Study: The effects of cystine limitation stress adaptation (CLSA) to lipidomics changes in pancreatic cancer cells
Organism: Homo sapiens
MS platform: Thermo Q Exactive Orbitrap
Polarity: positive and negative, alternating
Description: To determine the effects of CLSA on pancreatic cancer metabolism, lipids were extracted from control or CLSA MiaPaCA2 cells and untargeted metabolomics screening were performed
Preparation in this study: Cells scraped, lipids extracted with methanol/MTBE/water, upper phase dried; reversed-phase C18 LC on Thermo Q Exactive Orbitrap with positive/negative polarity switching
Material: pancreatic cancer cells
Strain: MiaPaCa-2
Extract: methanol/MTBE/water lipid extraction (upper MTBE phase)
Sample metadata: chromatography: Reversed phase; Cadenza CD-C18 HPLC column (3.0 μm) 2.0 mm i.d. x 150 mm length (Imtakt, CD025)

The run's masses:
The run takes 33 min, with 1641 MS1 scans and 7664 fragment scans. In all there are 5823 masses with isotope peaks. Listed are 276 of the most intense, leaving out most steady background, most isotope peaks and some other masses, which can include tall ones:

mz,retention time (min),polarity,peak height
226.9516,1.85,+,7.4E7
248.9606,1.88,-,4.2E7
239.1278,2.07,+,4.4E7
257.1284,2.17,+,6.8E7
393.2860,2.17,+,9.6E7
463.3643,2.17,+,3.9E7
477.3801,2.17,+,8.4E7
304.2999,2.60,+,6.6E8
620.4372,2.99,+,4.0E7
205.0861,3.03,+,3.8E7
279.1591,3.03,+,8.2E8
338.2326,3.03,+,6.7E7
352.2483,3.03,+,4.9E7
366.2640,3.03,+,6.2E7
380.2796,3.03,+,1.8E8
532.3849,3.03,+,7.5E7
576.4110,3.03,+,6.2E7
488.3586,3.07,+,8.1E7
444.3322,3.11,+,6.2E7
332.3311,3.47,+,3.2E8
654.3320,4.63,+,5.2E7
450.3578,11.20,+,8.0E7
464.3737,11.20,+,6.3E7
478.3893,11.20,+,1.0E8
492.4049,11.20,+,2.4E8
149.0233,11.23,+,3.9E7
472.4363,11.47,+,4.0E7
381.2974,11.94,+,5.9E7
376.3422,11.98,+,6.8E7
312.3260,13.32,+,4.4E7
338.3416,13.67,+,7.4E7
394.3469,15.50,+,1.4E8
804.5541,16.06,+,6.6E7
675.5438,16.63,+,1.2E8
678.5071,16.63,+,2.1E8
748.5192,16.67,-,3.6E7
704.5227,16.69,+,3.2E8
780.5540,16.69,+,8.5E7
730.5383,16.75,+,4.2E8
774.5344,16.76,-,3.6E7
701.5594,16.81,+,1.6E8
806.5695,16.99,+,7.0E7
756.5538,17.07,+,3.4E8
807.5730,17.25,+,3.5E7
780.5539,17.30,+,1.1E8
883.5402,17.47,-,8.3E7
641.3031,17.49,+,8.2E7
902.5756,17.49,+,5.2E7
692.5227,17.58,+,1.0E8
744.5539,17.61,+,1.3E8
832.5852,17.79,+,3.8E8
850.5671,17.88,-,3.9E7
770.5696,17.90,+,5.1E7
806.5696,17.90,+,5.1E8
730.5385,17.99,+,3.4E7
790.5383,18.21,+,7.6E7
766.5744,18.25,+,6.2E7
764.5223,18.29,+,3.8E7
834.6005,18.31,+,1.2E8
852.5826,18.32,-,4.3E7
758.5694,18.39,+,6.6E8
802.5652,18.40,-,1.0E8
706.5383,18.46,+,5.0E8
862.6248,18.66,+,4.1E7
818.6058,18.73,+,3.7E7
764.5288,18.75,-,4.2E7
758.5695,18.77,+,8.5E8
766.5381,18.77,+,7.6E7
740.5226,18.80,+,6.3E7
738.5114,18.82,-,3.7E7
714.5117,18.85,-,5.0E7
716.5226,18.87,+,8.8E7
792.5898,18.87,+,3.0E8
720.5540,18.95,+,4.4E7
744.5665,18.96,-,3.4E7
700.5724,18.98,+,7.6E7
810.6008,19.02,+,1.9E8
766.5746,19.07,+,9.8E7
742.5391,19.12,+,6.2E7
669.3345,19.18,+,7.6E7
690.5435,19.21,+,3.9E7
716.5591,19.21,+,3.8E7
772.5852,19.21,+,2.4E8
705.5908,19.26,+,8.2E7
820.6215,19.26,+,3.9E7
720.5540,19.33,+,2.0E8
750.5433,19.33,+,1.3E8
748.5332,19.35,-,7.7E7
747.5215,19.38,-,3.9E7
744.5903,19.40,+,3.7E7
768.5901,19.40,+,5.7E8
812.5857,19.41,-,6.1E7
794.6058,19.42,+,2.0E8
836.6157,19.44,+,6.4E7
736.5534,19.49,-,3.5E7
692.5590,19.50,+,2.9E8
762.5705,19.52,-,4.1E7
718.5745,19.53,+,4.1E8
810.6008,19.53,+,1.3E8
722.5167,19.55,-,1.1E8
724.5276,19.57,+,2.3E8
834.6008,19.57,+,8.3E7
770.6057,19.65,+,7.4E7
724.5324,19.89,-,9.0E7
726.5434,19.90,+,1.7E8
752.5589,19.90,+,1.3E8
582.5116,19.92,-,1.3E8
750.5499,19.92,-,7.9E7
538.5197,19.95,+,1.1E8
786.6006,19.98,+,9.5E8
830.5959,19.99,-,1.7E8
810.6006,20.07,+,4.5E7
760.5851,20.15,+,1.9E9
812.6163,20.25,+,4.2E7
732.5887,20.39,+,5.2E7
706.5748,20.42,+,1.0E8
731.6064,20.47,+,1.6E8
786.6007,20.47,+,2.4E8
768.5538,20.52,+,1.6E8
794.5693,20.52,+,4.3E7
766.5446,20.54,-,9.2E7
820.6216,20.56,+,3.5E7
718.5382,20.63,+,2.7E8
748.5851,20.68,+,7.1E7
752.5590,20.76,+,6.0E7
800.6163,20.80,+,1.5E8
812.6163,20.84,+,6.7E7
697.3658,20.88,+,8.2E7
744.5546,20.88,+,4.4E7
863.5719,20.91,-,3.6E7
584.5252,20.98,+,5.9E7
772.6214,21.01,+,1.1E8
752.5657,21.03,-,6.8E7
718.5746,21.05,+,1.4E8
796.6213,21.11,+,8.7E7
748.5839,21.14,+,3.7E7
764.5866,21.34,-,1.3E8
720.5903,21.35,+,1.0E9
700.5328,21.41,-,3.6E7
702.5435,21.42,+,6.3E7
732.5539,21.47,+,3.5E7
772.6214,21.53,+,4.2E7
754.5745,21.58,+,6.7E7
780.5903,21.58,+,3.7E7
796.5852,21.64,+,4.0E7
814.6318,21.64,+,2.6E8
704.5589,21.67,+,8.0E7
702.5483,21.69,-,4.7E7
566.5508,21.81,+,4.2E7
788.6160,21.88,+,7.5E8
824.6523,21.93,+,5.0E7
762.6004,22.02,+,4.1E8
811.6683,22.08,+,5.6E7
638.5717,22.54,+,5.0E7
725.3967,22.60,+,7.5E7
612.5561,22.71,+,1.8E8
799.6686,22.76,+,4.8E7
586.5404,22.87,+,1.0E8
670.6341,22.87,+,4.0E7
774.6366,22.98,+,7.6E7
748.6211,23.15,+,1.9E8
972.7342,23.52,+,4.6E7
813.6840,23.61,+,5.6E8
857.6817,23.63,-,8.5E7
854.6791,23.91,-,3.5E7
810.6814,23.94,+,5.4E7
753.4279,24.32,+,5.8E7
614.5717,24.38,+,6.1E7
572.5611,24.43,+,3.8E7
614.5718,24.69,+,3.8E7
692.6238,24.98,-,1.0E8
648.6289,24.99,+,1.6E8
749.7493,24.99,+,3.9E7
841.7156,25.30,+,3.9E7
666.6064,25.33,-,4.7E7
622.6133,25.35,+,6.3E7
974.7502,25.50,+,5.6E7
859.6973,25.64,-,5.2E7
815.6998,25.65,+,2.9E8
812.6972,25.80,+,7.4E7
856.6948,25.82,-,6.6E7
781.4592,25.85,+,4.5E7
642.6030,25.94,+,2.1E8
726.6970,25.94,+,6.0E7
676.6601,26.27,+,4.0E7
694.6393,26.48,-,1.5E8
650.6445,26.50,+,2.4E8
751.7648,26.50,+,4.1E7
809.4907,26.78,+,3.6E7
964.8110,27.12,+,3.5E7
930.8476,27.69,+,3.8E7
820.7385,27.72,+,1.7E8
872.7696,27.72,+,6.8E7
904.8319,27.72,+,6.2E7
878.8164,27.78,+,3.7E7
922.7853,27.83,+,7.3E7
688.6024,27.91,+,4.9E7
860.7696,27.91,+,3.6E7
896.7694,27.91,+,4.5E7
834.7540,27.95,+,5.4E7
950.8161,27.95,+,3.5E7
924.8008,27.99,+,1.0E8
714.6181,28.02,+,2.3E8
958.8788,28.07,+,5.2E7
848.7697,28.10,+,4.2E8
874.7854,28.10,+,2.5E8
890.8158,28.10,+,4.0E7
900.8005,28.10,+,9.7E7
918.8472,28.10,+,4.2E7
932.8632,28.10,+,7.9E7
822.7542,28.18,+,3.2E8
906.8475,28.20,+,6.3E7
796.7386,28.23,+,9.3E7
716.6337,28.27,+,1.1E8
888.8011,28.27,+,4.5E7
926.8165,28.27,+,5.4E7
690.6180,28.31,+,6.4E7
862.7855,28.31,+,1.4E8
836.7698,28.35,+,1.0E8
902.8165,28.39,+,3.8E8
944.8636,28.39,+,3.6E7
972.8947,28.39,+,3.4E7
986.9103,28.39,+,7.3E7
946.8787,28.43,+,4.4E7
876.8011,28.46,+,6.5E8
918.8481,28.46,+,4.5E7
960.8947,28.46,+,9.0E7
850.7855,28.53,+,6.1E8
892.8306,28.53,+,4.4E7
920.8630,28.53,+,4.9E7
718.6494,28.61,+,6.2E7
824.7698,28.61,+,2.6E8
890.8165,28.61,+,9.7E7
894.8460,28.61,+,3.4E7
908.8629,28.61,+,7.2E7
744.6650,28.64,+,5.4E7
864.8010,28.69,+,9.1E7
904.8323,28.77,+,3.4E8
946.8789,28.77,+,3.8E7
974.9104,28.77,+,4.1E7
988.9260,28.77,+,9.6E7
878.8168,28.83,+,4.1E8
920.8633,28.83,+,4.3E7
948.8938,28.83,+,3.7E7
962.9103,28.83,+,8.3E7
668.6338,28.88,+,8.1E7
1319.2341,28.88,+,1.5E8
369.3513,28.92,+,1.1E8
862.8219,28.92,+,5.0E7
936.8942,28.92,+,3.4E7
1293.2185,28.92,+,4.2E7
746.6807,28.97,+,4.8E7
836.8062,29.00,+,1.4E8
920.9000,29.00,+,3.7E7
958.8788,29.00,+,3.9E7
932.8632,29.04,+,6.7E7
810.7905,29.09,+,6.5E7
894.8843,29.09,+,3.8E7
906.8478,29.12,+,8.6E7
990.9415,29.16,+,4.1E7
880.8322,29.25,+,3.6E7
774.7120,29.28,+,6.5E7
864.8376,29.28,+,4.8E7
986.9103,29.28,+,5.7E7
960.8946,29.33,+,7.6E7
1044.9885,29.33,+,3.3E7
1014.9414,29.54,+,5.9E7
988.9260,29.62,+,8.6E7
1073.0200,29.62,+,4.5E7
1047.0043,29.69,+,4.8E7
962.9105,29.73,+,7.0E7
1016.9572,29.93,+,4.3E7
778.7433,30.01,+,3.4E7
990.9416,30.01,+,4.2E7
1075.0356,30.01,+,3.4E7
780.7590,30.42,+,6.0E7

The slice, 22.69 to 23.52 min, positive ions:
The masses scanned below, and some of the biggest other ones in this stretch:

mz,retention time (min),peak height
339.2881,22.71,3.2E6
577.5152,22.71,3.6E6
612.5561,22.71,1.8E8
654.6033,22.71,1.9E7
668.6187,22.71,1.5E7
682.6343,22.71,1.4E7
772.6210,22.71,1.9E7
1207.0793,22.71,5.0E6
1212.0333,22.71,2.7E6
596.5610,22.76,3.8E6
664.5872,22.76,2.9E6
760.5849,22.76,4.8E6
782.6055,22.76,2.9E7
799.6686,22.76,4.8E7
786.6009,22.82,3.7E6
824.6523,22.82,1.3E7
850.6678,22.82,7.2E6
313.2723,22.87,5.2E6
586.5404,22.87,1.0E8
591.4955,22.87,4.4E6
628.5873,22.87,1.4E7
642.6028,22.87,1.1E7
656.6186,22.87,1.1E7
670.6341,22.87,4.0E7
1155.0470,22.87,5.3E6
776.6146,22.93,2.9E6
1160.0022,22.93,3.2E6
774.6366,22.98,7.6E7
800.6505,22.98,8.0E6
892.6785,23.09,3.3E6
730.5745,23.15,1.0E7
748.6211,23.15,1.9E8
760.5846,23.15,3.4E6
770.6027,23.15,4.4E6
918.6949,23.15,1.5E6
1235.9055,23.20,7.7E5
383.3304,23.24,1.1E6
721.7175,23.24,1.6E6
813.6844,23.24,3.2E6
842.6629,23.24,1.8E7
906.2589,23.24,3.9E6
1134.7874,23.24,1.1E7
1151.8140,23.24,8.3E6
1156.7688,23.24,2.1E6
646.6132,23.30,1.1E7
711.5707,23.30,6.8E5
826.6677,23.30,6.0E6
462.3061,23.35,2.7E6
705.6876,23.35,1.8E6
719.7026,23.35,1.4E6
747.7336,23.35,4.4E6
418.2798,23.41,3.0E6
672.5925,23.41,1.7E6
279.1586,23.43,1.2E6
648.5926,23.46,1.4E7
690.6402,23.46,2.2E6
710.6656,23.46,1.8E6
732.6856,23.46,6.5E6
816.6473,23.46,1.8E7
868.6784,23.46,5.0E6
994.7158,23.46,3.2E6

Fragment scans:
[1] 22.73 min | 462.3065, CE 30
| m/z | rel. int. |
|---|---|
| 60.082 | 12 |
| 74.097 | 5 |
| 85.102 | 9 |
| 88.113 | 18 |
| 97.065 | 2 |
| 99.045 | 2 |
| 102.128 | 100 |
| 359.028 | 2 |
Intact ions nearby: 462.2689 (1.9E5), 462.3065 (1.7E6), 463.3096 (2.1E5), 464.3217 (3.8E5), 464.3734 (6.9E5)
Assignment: By mass alone: 102.128 C6H16N+, 88.113 C5H14N+, 85.102 C6H13+, 60.082 C3H10N+. Candidate ion formulas, none certain: C23H44NO8+, score 0.88.

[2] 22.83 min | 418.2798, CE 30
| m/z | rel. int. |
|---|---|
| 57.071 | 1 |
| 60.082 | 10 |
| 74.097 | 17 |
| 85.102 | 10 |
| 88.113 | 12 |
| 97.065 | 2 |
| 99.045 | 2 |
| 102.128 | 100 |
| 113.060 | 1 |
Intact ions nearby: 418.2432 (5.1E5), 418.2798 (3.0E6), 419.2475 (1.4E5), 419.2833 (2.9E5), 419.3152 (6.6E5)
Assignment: Best ion formula, uncertain: C21H40NO7+. The call may need more than this one scan.
Peak assignments:
85.102: C6H13+

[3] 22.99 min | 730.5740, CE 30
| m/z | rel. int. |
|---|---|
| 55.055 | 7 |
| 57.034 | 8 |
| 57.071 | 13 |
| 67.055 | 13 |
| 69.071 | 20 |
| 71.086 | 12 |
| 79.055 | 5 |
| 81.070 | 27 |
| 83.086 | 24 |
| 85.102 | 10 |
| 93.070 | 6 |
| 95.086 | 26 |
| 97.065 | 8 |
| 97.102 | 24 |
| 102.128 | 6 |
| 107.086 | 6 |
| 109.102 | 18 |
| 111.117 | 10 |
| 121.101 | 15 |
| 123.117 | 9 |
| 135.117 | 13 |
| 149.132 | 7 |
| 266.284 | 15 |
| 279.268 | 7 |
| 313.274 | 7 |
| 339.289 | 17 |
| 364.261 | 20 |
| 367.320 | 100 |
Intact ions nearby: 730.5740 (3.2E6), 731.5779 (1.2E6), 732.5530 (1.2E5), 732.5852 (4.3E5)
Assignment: Composition C41H81NO7P+; not identified further. Class: Glycerophospholipids.
Peak assignments:
55.055: C4H7+
57.034: C3H5O+
57.071: C4H9+
67.055: C5H7+
69.071: C5H9+
71.086: C5H11+
79.055: C6H7+
81.070: C6H9+
83.086: C6H11+
85.102: C6H13+
93.070: C7H9+
95.086: C7H11+
97.065: C6H9O+
97.102: C7H13+
102.128: C6H16N+
107.086: C8H11+
109.102: C8H13+
111.117: C8H15+
121.101: C9H13+
123.117: C9H15+
135.117: C10H15+
149.132: C11H17+
266.284: C18H36N+
279.268: C19H35O+
313.274: C19H37O3+
339.289: C21H39O3+
364.261: C18H39NO4P+
367.320: C23H43O3+

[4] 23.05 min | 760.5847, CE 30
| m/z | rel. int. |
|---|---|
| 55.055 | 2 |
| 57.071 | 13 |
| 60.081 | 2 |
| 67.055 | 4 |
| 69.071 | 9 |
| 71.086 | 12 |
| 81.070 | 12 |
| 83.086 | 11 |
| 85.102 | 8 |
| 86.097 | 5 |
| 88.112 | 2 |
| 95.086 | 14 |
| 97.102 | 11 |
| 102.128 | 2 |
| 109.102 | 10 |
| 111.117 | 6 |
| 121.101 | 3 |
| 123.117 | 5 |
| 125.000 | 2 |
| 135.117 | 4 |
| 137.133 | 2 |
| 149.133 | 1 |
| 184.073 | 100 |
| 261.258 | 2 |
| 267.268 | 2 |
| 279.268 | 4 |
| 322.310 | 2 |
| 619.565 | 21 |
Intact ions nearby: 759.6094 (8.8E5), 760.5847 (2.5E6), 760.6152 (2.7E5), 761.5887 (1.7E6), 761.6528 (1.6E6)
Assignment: Composition C42H83NO8P+; not identified further. Class: Glycerophospholipids.
Peak assignments:
57.071: C4H9+
67.055: C5H7+
69.071: C5H9+
71.086: C5H11+
81.070: C6H9+
83.086: C6H11+
85.102: C6H13+
86.097: C5H12N+
95.086: C7H11+
97.102: C7H13+
109.102: C8H13+
111.117: C8H15+
123.117: C9H15+
184.073: C5H15NO4P+
279.268: C19H35O+
619.565: C40H75O4+ loss of C2H8NO4P

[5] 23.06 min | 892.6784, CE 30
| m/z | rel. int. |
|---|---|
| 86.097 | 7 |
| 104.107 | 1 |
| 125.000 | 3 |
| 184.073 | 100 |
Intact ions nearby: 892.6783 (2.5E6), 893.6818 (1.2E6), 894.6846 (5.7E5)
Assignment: Lipid PC 44:5 (C52H94NO8P, [M+H]+); chains and positions are not fixed.
Peak assignments:
86.097: C5H12N+
184.073: C5H15NO4P+

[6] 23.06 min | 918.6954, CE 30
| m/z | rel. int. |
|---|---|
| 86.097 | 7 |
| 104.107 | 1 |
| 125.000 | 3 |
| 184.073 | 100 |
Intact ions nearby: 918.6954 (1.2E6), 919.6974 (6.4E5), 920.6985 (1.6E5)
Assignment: C54H97NO8P+; most likely C54H96NO8P as [M+H]+. No structure assigned. Class: Glycerophospholipids.
Peak assignments:
86.097: C5H12N+
184.073: C5H15NO4P+

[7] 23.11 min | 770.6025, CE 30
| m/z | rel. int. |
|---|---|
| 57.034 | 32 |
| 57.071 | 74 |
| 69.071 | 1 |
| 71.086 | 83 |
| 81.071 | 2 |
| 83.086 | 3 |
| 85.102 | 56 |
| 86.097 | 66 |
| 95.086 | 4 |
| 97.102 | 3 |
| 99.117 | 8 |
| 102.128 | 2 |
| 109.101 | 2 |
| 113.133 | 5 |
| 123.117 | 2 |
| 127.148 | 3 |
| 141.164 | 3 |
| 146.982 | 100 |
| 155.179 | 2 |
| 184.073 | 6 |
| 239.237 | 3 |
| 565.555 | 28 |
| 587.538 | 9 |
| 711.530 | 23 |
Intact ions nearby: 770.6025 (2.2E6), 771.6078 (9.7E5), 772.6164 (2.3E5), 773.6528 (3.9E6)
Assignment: C42H86NNaO7P+; most likely C42H86NO7P as [M+Na]+. No structure assigned. Class: Glycerophospholipids.
Peak assignments:
57.034: C3H5O+
57.071: C4H9+
71.086: C5H11+
85.102: C6H13+
86.097: C5H12N+
95.086: C7H11+
99.117: C7H15+
113.133: C8H17+
146.982: C2H5NaO4P+
565.555: C37H73O3+
711.530: C39H77NaO7P+ loss of C3H9N

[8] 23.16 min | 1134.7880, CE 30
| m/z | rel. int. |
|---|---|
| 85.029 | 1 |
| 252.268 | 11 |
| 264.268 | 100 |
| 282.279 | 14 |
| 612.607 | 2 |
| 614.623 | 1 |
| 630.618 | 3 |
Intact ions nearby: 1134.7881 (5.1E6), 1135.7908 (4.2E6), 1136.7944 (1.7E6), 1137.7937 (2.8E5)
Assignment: [M+H]+ of C60H111NO18; a weak lead is iGb3Cer d18:1/24:1, CCCCCCCCC=CCCCCCCCCCCCCCC(=O)NC(COC1OC(CO)C(OC2OC(CO)C(O)C(OC3OC(CO)C(O)C(O)C3O)C2O)C(O)C1O)C(O)C=CCCCCCCCCCCCCC or something close to it. Class: Sphingolipids.
Peak assignments:
252.268: C17H34N+
264.268: C18H34N+
282.279: C18H36NO+
Possible structures for C60H111NO18 [M+H]+ (probability):
17% iGb3Cer d18:1/24:1, CCCCCCCCC=CCCCCCCCCCCCCCC(=O)NC(COC1OC(CO)C(OC2OC(CO)C(O)C(OC3OC(CO)C(O)C(O)C3O)C2O)C(O)C1O)C(O)C=CCCCCCCCCCCCCC
17% CCCCCCCCC=CCCCCCCCCCCCCCC(=O)NC(COC1OC(CO)C(OC2OC(CO)C(OC3OC(CO)C(O)C(O)C3O)C(O)C2O)C(O)C1O)C(O)C=CCCCCCCCCCCCCC
66% other

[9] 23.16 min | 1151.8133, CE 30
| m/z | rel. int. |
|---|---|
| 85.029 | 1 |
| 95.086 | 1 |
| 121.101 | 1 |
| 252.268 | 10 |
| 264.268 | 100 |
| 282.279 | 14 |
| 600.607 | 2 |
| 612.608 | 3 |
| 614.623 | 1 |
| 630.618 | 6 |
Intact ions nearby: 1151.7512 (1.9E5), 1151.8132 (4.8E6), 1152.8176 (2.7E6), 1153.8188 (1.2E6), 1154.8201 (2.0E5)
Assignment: Comes out with scan 8, and together they fit one molecule, C60H111NO18, as [M+H]+ there and [M+NH4]+ here. [M+NH4]+ of C60H111NO18; a weak lead is iGb3Cer d18:1/24:1, CCCCCCCCC=CCCCCCCCCCCCCCC(=O)NC(COC1OC(CO)C(OC2OC(CO)C(O)C(OC3OC(CO)C(O)C(O)C3O)C2O)C(O)C1O)C(O)C=CCCCCCCCCCCCCC or something close to it. Class: Sphingolipids.
Peak assignments:
252.268: C17H34N+
264.268: C18H34N+
282.279: C18H36NO+
Possible structures for C60H111NO18 [M+NH4]+ (probability):
17% iGb3Cer d18:1/24:1, CCCCCCCCC=CCCCCCCCCCCCCCC(=O)NC(COC1OC(CO)C(OC2OC(CO)C(O)C(OC3OC(CO)C(O)C(O)C3O)C2O)C(O)C1O)C(O)C=CCCCCCCCCCCCCC
15% CCCCCCCCCCC=CCCCCCCCCCCCC(=O)NC(COC1OC(CO)C(OC2OC(CO)C(OC3OC(CO)C(O)C(O)C3O)C(O)C2O)C(O)C1O)C(O)C=CCCCCCCCCCCCCC
68% other

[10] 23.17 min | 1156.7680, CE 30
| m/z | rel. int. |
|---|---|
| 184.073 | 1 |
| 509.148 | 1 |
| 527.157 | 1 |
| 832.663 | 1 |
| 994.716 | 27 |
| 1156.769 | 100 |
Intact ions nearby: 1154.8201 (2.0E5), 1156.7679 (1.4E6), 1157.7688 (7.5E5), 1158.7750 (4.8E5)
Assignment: Elutes with scan 8, and together they fit one molecule, C60H111NO18, as [M+H]+ there and [M+Na]+ here. [M+Na]+ of C60H111NO18; a weak lead is iGb3Cer d18:1/24:1, CCCCCCCCC=CCCCCCCCCCCCCCC(=O)NC(COC1OC(CO)C(OC2OC(CO)C(O)C(OC3OC(CO)C(O)C(O)C3O)C2O)C(O)C1O)C(O)C=CCCCCCCCCCCCCC or something close to it. Class: Sphingolipids.
Peak assignments:
994.716: C54H101NNaO13+ loss of C6H10O5
1156.769: C60H111NNaO18+ (precursor)

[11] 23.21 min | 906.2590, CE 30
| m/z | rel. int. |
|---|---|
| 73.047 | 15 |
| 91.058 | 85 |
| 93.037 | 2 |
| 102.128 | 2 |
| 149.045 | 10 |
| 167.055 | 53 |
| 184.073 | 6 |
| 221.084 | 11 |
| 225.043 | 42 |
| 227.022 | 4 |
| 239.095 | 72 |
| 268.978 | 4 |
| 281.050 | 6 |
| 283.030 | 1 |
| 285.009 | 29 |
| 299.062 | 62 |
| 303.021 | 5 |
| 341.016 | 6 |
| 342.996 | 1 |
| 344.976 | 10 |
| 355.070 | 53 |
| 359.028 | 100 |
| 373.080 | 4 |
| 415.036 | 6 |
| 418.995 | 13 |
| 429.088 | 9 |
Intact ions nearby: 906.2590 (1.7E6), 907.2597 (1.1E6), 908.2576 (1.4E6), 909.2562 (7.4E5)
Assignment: Likely siloxane background ion.

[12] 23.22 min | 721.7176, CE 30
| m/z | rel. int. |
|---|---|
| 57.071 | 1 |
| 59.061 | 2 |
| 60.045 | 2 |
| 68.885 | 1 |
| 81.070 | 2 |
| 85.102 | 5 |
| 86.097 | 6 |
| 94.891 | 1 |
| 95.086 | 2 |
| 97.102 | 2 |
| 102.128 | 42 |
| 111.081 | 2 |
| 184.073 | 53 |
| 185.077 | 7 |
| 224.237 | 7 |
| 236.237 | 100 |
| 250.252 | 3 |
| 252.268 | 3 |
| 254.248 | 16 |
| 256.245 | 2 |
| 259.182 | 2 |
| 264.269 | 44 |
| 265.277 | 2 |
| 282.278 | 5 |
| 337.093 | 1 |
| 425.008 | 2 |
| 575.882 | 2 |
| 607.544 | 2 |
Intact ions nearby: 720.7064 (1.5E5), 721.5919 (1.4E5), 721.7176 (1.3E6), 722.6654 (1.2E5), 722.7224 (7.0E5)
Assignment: By mass alone: 102.128 C6H16N+, 86.097 C5H12N+, 85.102 C6H13+.

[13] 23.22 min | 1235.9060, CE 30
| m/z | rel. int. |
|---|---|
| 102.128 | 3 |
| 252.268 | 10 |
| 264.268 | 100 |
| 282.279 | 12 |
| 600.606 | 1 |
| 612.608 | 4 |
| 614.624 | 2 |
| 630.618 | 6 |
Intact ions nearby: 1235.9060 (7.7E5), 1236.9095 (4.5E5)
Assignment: Best ion formula, uncertain: C66H127N2O18+.
Peak assignments:
252.268: C17H34N+
264.268: C18H34N+
282.279: C18H36NO+

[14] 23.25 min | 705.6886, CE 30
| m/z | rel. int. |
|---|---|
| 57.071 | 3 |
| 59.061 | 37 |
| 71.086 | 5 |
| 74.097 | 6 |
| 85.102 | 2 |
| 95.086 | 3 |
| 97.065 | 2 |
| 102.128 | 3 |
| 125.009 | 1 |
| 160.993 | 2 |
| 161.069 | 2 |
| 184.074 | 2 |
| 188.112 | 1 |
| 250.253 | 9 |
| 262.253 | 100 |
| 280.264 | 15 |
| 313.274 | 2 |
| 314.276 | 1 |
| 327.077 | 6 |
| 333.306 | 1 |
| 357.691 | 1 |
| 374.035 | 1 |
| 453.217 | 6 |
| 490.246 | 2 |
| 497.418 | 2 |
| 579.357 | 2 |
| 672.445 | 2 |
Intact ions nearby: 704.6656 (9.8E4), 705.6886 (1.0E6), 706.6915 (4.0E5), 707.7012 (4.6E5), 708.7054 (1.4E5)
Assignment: By mass alone: 74.097 C4H12N+, 71.086 C5H11+, 59.061 C2H7N2+. Candidate ion formulas, none certain: C45H89N2O3+, score 0.42.

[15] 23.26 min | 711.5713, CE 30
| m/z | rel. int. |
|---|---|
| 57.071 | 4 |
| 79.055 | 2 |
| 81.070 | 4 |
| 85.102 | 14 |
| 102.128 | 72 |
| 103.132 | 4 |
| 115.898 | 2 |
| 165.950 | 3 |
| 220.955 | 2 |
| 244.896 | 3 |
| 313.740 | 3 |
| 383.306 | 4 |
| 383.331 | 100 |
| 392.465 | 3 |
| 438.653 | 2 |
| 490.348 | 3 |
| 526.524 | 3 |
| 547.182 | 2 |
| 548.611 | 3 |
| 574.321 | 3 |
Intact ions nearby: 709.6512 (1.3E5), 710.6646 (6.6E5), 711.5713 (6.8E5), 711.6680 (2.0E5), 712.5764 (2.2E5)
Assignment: By mass alone: 102.128 C6H16N+, 85.102 C6H13+.

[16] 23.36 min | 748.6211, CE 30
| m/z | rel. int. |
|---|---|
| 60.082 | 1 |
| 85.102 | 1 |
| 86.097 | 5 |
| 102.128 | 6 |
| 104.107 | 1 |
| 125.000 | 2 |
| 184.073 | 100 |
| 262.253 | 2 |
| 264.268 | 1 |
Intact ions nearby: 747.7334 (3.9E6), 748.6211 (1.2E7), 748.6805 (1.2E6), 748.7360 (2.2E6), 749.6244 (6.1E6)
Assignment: This mass peaks at the same time as that of scan 7, and together they fit one molecule, C42H86NO7P, as [M+Na]+ there and [M+H]+ here. Level 3: PC O-34:0 | C42H86NO7P | [M+H]+. Sum composition; the individual chains are not resolved.
Peak assignments:
86.097: C5H12N+
102.128: C6H16N+
184.073: C5H15NO4P+

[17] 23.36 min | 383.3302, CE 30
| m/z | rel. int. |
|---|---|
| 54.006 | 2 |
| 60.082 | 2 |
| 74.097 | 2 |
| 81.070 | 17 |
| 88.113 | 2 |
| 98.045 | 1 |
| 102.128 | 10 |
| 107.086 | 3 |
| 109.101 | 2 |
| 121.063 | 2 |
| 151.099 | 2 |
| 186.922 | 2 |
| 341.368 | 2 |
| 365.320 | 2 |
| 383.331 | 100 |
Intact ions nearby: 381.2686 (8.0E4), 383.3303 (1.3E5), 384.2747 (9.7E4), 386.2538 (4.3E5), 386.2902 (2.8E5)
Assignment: Precursor loses H2O to 365.320. By mass alone: 109.101 C8H13+, 107.086 C8H11+, 102.128 C6H16N+, 88.113 C5H14N+, 81.070 C6H9+, 74.097 C4H12N+, 60.082 C3H10N+.

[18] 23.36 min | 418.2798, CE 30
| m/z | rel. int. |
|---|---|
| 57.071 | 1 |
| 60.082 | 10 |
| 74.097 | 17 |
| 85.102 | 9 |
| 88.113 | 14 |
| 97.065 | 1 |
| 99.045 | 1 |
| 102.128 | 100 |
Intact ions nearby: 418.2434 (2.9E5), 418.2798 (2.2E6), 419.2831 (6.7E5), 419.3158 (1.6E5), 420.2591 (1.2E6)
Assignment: Best ion formula, uncertain: C21H40NO7+. The call may need more than this one scan.
Peak assignments:
85.102: C6H13+

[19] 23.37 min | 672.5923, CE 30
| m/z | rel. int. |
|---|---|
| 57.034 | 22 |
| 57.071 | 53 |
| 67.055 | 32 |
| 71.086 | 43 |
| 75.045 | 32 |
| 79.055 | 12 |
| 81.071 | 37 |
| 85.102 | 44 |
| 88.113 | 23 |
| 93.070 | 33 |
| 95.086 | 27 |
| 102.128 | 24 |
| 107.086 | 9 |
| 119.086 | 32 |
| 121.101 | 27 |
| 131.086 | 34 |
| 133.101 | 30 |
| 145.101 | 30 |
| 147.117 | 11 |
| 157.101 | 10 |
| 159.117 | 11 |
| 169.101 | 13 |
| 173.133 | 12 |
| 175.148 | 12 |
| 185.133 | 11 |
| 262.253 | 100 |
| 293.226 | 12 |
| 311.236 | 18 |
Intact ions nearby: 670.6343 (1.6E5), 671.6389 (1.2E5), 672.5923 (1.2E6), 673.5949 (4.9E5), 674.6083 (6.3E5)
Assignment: Best ion formula, uncertain: C43H78NO4+. The call may need more than this one scan.
Peak assignments:
57.034: C3H5O+
57.071: C4H9+
67.055: C5H7+
71.086: C5H11+
75.045: C3H7O2+
79.055: C6H7+
81.071: C6H9+
85.102: C6H13+
93.070: C7H9+
95.086: C7H11+
107.086: C8H11+
119.086: C9H11+
121.101: C9H13+
131.086: C10H11+
133.101: C10H13+
145.101: C11H13+
147.117: C11H15+
157.101: C12H13+
159.117: C12H15+
169.101: C13H13+
173.133: C13H17+
175.148: C13H19+
185.133: C14H17+
262.253: C18H32N+
293.226: C22H29+
311.236: C22H31O+

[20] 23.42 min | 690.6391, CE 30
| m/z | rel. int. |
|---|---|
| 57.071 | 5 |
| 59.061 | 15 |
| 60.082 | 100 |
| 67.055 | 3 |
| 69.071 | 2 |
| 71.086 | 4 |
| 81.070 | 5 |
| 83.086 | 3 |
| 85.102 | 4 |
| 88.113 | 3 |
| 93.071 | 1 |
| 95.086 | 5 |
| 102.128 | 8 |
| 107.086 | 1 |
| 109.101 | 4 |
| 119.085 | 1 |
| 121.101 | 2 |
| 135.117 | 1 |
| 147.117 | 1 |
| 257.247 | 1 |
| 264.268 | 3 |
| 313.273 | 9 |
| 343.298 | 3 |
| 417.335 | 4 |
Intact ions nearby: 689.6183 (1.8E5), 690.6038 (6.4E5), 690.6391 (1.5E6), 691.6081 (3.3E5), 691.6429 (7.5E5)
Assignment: By mass alone: 102.128 C6H16N+, 95.086 C7H11+, 60.082 C3H10N+, 59.061 C2H7N2+.

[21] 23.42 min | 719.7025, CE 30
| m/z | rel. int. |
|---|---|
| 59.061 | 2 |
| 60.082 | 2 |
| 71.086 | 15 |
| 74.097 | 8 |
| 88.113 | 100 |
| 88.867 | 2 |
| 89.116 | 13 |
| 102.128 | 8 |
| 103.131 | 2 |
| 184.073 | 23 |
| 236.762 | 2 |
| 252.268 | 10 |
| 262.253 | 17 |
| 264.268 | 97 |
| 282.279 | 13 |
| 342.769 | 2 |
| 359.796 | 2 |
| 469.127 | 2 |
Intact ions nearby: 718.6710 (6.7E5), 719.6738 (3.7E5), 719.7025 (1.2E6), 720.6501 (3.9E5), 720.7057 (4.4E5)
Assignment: Candidate ion formulas, none certain: C46H91N2O3+, score 0.78. The first would be C46H90N2O3 as [M+H]+. Under C46H91N2O3+: fragments: 282.279 C18H36NO+, 264.268 C18H34N+, 262.253 C18H32N+, 252.268 C17H34N+, 102.128 C6H16N+, 88.113 C5H14N+, 74.097 C4H12N+, 71.086 C5H11+.

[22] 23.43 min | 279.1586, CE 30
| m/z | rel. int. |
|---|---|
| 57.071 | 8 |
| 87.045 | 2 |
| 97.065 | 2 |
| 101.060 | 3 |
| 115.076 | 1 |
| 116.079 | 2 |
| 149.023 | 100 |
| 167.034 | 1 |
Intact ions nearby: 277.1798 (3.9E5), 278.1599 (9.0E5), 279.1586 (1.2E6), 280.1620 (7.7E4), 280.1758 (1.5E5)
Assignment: C16H23O4+; most likely C16H22O4 as [M+H]+. No structure assigned. Class: Benzene and substituted derivatives.
Peak assignments:
57.071: C4H9+
149.023: C8H5O3+ loss of C8H18O

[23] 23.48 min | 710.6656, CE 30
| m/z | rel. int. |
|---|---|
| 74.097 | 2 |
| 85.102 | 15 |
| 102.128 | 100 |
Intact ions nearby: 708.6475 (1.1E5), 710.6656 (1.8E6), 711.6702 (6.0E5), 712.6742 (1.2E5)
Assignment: Best ion formula, uncertain: C44H88NO5+.
Peak assignments:
85.102: C6H13+

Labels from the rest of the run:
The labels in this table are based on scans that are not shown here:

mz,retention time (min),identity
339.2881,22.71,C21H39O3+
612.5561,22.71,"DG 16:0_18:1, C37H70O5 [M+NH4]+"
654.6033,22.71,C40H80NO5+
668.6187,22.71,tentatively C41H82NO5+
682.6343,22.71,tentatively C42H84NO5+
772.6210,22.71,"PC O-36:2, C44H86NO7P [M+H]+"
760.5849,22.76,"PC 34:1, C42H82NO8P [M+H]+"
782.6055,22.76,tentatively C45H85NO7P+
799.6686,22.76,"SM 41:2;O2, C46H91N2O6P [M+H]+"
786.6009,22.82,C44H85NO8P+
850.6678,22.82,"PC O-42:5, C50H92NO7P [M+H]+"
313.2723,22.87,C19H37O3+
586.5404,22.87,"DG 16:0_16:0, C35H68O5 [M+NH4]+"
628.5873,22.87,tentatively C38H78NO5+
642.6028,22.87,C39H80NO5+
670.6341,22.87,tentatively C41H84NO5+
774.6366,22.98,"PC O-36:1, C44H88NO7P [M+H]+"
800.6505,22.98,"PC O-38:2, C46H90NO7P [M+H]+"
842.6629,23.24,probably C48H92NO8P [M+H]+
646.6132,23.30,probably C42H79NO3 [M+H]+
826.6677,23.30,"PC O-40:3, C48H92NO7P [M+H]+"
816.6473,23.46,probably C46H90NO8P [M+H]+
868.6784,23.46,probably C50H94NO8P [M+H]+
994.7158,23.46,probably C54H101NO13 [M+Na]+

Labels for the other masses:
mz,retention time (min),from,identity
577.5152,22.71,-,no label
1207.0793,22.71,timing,probably [2M+NH4]+ of the molecule that gives 612.5561 (DG 16:0_18:1)
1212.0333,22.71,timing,probably [2M+Na]+ of the molecule that gives 612.5561 (DG 16:0_18:1)
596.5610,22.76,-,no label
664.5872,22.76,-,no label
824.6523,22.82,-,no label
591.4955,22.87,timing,probably [M+Na]+ of the molecule that gives 586.5404 (DG 16:0_16:0)
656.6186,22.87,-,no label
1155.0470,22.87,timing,probably [2M+NH4]+ of the molecule that gives 586.5404 (DG 16:0_16:0)
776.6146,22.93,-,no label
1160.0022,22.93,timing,probably [2M+Na]+ of the molecule that gives 586.5404 (DG 16:0_16:0)
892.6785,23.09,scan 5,"PC 44:5, C52H94NO8P [M+H]+"
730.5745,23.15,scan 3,C41H81NO7P+
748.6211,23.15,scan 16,"PC O-34:0, C42H86NO7P [M+H]+"
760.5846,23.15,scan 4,C42H83NO8P+
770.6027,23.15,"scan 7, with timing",probably [M+Na]+ of the molecule that gives 748.6211 (PC O-34:0)
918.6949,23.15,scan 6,probably C54H96NO8P [M+H]+
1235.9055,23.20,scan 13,tentatively C66H127N2O18+
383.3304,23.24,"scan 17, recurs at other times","no label (perhaps background, or a peak's tail)"
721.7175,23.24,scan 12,no label
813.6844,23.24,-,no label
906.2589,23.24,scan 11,probably a siloxane background ion
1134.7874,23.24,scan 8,"tentatively iGb3Cer d18:1/24:1 or an isomer, C60H111NO18 [M+H]+"
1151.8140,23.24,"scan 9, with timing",probably [M+NH4]+ of the molecule that gives 1134.7874 (tentatively iGb3Cer d18:1/24:1 or an isomer)
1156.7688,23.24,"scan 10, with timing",probably [M+Na]+ of the molecule that gives 1134.7874 (tentatively iGb3Cer d18:1/24:1 or an isomer)
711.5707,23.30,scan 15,no label
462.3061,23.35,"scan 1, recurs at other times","no label (perhaps background, or a peak's tail)"
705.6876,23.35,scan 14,no label
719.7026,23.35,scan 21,no label
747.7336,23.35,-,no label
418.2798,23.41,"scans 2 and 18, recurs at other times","tentatively C21H40NO7+ (perhaps background, or a peak's tail)"
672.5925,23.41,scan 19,tentatively C43H78NO4+
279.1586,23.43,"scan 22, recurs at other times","probably C16H22O4 [M+H]+ (perhaps background, or a peak's tail)"
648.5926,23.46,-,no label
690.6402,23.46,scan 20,no label
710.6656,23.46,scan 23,tentatively C44H88NO5+
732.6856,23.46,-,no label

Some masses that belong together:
- At 22.71 min, 3 masses probably come from one molecule, DG 16:0_18:1 (C37H70O5): 612.5561 [M+NH4]+, 1212.0333 [2M+Na]+ and 1207.0793 [2M+NH4]+.
- At 22.87 min, 4 masses probably come from one molecule, DG 16:0_16:0 (C35H68O5): 586.5404 [M+NH4]+, 591.4955 [M+Na]+, 1160.0022 [2M+Na]+ and 1155.0470 [2M+NH4]+.
- At 23.15 min, 2 masses probably come from one molecule, PC O-34:0 (C42H86NO7P): 748.6211 [M+H]+ and 770.6027 [M+Na]+.
- At 23.24 min, 3 masses probably come from one molecule, tentatively iGb3Cer d18:1/24:1 or an isomer (C60H111NO18): 1134.7874 [M+H]+, 1156.7688 [M+Na]+ and 1151.8140 [M+NH4]+.